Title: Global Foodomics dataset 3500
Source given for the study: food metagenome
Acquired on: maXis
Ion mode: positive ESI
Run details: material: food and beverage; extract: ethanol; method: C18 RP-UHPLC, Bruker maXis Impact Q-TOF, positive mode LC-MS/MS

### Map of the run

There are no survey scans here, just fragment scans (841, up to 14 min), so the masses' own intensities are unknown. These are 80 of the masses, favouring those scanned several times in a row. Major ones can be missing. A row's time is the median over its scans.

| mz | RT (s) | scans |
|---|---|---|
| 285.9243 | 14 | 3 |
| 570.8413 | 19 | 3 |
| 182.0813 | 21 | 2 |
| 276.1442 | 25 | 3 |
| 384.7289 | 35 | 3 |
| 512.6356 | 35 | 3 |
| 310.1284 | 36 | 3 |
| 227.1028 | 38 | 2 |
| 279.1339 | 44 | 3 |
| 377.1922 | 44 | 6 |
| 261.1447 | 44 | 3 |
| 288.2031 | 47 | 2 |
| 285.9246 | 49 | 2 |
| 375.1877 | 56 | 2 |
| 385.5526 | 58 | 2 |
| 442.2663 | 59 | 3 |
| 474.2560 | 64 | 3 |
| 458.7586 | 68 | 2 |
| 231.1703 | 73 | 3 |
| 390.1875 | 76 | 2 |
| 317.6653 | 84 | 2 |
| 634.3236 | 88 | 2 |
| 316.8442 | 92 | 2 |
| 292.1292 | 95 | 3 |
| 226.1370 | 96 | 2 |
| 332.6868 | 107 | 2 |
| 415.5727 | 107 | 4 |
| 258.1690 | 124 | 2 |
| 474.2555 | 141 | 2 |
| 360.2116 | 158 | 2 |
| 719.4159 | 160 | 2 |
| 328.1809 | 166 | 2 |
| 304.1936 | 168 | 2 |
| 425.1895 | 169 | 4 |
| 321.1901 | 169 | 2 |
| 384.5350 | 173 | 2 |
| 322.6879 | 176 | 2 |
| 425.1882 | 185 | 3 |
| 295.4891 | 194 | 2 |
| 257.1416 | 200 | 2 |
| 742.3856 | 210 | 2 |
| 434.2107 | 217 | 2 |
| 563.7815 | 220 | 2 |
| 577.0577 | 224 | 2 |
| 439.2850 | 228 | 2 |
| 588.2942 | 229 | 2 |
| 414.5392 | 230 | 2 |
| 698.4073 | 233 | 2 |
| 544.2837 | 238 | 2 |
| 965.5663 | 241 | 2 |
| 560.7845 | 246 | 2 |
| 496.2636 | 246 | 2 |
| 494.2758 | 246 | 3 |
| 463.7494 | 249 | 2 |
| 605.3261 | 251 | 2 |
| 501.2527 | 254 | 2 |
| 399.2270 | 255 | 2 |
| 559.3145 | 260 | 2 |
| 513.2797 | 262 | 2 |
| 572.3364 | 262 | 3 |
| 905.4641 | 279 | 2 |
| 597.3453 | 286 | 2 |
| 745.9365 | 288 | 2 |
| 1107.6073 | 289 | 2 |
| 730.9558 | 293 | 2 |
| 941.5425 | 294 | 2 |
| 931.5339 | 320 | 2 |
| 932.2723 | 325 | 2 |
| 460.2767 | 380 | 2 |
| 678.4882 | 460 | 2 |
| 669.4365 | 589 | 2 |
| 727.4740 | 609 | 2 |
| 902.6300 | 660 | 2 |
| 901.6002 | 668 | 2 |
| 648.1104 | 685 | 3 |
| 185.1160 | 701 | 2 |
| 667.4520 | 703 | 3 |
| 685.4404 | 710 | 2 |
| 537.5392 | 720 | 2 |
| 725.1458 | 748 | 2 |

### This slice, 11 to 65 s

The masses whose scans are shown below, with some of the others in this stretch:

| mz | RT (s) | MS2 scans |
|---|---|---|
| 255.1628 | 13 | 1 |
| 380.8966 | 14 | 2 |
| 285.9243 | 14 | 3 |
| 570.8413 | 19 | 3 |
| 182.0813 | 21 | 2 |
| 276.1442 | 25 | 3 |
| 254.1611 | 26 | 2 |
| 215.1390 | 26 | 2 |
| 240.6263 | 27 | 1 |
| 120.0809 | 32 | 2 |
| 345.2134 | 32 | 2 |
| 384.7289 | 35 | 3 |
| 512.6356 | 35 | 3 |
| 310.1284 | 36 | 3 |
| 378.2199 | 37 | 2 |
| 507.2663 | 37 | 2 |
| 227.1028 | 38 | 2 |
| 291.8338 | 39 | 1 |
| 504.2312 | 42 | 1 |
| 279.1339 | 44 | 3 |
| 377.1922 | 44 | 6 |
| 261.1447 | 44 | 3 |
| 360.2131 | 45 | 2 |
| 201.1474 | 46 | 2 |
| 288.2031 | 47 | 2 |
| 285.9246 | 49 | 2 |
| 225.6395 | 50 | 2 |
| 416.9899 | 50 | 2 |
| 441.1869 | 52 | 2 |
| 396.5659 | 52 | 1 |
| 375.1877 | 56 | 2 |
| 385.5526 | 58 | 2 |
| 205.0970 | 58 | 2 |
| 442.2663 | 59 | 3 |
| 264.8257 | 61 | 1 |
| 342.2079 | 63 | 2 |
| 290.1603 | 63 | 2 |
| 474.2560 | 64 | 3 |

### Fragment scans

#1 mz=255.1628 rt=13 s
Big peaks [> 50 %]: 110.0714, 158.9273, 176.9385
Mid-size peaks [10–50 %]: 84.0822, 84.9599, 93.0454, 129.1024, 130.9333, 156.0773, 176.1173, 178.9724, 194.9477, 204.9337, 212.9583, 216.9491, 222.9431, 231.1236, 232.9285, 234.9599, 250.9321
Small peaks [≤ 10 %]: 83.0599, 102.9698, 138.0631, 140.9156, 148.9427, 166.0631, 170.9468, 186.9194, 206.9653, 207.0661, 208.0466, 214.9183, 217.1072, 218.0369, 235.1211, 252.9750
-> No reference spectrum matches. No formula scored well. Fragments with one fitting formula: 83.0599 C4H7N2+.

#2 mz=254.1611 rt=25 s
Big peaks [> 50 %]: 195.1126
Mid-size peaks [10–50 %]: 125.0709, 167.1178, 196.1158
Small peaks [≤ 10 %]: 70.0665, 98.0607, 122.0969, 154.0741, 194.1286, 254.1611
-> Tentatively Verpacamide A, NC(N)=NCCCC1NC(=O)C2CCCN2C1=O or a related isomer (C11H19N5O2, [M+H]+). Likely class: Carboxylic acids and derivatives.

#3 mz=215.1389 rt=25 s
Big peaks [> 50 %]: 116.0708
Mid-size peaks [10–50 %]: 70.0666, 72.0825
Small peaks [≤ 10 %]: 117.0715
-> Ion C10H19N2O3+, likely [M+H]+ of C10H18N2O3; structure open. Likely class: Carboxylic acids and derivatives. A better scan would help confirm this.

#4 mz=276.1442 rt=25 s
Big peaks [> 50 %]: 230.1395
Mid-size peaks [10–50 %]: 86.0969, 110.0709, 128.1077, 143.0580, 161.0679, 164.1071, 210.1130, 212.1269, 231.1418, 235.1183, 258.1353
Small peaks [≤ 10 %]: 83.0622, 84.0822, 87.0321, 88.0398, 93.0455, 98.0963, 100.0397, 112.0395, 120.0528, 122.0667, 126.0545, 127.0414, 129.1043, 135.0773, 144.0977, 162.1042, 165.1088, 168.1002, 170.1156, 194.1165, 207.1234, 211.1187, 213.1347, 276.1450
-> Comes out with scan 2, and together they fit one molecule, C11H19N5O2, as [M+H]+ there and [M+Na]+ here. From this scan alone: Ion formula C12H22NO6+; adduct and structure open. A better scan would help confirm this.

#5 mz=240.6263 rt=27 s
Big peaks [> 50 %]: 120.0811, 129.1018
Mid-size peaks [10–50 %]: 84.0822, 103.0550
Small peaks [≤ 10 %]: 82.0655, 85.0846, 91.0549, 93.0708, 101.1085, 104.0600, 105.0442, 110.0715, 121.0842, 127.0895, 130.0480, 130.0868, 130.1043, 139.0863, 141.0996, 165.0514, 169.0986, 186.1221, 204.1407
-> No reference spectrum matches. No formula scored well.

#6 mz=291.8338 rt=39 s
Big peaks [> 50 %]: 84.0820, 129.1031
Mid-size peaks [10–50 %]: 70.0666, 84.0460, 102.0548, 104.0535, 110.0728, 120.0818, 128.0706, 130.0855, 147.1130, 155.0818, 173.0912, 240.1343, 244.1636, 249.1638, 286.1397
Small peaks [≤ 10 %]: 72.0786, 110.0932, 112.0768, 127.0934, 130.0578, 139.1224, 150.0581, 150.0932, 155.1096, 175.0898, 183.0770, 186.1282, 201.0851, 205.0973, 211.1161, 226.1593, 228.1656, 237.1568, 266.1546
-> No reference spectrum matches. No formula scored well.

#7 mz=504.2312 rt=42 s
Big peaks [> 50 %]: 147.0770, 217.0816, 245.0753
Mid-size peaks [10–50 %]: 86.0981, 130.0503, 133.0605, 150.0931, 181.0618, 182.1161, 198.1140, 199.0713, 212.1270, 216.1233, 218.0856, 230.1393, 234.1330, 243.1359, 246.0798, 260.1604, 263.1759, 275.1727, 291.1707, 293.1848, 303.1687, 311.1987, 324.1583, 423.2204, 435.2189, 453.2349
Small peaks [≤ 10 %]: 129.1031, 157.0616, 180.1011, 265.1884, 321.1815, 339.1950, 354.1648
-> Ion C20H34N5O10+, likely [M+H]+ of C20H33N5O10; structure open.

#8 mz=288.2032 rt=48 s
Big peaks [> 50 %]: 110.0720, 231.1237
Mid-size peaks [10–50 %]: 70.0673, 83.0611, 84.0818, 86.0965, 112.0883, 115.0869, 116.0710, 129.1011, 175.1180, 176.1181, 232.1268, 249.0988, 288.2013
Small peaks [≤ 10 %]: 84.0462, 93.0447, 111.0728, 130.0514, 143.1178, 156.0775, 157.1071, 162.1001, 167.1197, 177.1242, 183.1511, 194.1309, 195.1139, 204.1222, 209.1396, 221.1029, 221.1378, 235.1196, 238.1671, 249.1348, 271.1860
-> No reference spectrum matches. No formula scored well. Fragments with one fitting formula: 115.0869 C5H11N2O+, 86.0965 C5H12N+, 83.0611 C4H7N2+.

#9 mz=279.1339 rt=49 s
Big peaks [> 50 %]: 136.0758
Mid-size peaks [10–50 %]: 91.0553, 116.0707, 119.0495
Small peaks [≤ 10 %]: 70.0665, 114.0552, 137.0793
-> Diagnostic: 136.0758 tyrosine immonium. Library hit: tyrosyl-proline; C14H18N2O4; [M+H]+; NC(Cc1ccc(O)cc1)C(=O)N1CCCC1C(=O)O. Belongs to Carboxylic acids and derivatives.

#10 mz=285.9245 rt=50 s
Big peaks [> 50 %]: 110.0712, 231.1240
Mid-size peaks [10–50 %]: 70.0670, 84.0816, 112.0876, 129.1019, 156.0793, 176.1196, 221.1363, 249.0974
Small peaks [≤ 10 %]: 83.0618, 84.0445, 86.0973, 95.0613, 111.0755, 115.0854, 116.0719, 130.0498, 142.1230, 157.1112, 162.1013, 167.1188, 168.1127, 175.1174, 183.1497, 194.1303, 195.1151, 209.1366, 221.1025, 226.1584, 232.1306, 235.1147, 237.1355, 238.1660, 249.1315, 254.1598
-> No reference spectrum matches. No formula scored well. Fragments with one fitting formula: 84.0816 C5H10N+, 84.0445 C4H6NO+. Commonly read as 84.0816 (lysine or pipecolate immonium), though other structures fit.

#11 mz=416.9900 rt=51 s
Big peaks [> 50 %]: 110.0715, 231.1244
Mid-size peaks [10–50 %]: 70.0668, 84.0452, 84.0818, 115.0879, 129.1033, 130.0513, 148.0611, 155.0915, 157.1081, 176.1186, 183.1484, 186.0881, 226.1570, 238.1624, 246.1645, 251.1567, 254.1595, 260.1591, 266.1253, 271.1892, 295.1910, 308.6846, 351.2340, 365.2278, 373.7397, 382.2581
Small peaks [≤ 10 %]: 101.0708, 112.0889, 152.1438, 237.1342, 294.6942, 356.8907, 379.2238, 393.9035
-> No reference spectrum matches. No formula scored well. Fragments with one fitting formula: 157.1081 C6H13N4O+, 152.1438 C10H18N+, 101.0708 C4H9N2O+, 84.0452 C4H6NO+. Commonly read as 84.0452 (glutamate or glutamine fragment), though other structures fit.

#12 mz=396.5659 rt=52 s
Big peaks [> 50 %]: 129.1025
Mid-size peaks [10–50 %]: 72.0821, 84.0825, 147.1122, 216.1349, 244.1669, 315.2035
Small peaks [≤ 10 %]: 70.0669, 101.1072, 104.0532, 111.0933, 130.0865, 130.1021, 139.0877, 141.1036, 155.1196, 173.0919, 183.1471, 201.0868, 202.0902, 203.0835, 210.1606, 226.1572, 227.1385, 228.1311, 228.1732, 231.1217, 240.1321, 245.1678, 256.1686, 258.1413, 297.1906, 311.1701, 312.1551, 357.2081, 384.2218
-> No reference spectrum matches. No formula scored well. Fragments with one fitting formula: 173.0919 C7H13N2O3+, 147.1122 C6H15N2O2+, 130.0865 C6H12NO2+.

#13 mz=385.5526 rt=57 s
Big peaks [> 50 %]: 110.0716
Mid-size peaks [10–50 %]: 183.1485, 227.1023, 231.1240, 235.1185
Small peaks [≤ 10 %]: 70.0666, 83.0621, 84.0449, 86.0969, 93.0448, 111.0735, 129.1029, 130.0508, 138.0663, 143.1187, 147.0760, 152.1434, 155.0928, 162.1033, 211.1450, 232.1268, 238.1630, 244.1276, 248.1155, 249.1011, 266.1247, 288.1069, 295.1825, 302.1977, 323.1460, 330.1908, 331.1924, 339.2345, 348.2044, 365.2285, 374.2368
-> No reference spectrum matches. No formula scored well. Fragments with one fitting formula: 147.0760 C5H11N2O3+, 130.0508 C5H8NO3+, 84.0449 C4H6NO+.

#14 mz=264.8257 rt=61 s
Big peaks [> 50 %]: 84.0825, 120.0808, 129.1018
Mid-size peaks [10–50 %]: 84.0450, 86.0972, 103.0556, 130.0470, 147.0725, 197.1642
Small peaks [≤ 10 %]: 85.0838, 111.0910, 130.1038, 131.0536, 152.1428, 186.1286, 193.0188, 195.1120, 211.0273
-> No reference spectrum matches. No formula scored well.

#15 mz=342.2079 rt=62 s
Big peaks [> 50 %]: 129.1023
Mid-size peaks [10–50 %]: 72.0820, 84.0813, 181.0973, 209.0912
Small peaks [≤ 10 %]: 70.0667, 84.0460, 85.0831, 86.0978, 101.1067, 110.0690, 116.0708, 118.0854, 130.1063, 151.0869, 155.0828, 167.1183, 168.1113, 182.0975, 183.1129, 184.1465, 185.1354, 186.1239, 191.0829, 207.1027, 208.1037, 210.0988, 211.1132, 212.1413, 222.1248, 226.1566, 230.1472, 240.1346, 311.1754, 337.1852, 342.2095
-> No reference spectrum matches. No formula scored well. Fragments with one fitting formula: 167.1183 C9H15N2O+, 84.0813 C5H10N+. Commonly read as 84.0813 (lysine or pipecolate immonium), though other structures fit.

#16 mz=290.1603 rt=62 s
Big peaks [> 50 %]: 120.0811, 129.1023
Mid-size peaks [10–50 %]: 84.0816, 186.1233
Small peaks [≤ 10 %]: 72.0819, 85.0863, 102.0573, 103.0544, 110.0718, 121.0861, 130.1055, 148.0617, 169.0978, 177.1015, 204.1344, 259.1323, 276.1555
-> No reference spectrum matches. No formula scored well. Fragments with one fitting formula: 84.0816 C5H10N+. Commonly read as 84.0816 (lysine or pipecolate immonium), though other structures fit.

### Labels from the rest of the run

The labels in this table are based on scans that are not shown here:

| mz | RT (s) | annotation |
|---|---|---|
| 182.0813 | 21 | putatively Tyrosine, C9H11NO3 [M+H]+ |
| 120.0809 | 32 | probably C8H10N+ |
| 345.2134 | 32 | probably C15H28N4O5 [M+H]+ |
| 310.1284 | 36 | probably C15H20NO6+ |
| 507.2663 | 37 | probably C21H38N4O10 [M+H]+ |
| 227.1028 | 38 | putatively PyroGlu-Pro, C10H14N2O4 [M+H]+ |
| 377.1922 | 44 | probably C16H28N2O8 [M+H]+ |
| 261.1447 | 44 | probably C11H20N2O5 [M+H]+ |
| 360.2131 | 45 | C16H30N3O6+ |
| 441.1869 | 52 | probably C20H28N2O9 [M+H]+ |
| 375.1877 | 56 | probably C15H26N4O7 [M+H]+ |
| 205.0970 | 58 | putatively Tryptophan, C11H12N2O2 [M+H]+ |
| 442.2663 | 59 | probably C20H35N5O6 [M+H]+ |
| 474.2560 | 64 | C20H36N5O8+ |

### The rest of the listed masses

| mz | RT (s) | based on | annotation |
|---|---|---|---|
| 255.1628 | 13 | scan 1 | unknown |
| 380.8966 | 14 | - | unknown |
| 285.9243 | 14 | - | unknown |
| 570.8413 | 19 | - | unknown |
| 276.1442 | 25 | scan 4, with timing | probably C12H22NO6+, though it may just be [M+Na]+ of the molecule that gives 254.1611 (tentatively Verpacamide A or an isomer) |
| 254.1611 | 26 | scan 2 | tentatively Verpacamide A or an isomer, C11H19N5O2 [M+H]+ |
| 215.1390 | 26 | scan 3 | probably C10H18N2O3 [M+H]+ |
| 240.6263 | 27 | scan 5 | unknown |
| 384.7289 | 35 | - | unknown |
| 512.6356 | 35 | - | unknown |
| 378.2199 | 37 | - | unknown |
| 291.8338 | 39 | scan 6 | unknown |
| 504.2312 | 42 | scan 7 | probably C20H33N5O10 [M+H]+ |
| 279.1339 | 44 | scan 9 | putatively tyrosyl-proline, C14H18N2O4 [M+H]+ |
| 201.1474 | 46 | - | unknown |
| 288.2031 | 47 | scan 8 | unknown |
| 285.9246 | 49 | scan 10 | unknown |
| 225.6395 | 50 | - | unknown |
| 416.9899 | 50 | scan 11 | unknown |
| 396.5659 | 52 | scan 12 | unknown |
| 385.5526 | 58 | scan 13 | unknown |
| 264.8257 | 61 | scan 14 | unknown |
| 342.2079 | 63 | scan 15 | unknown |
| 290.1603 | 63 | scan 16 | unknown |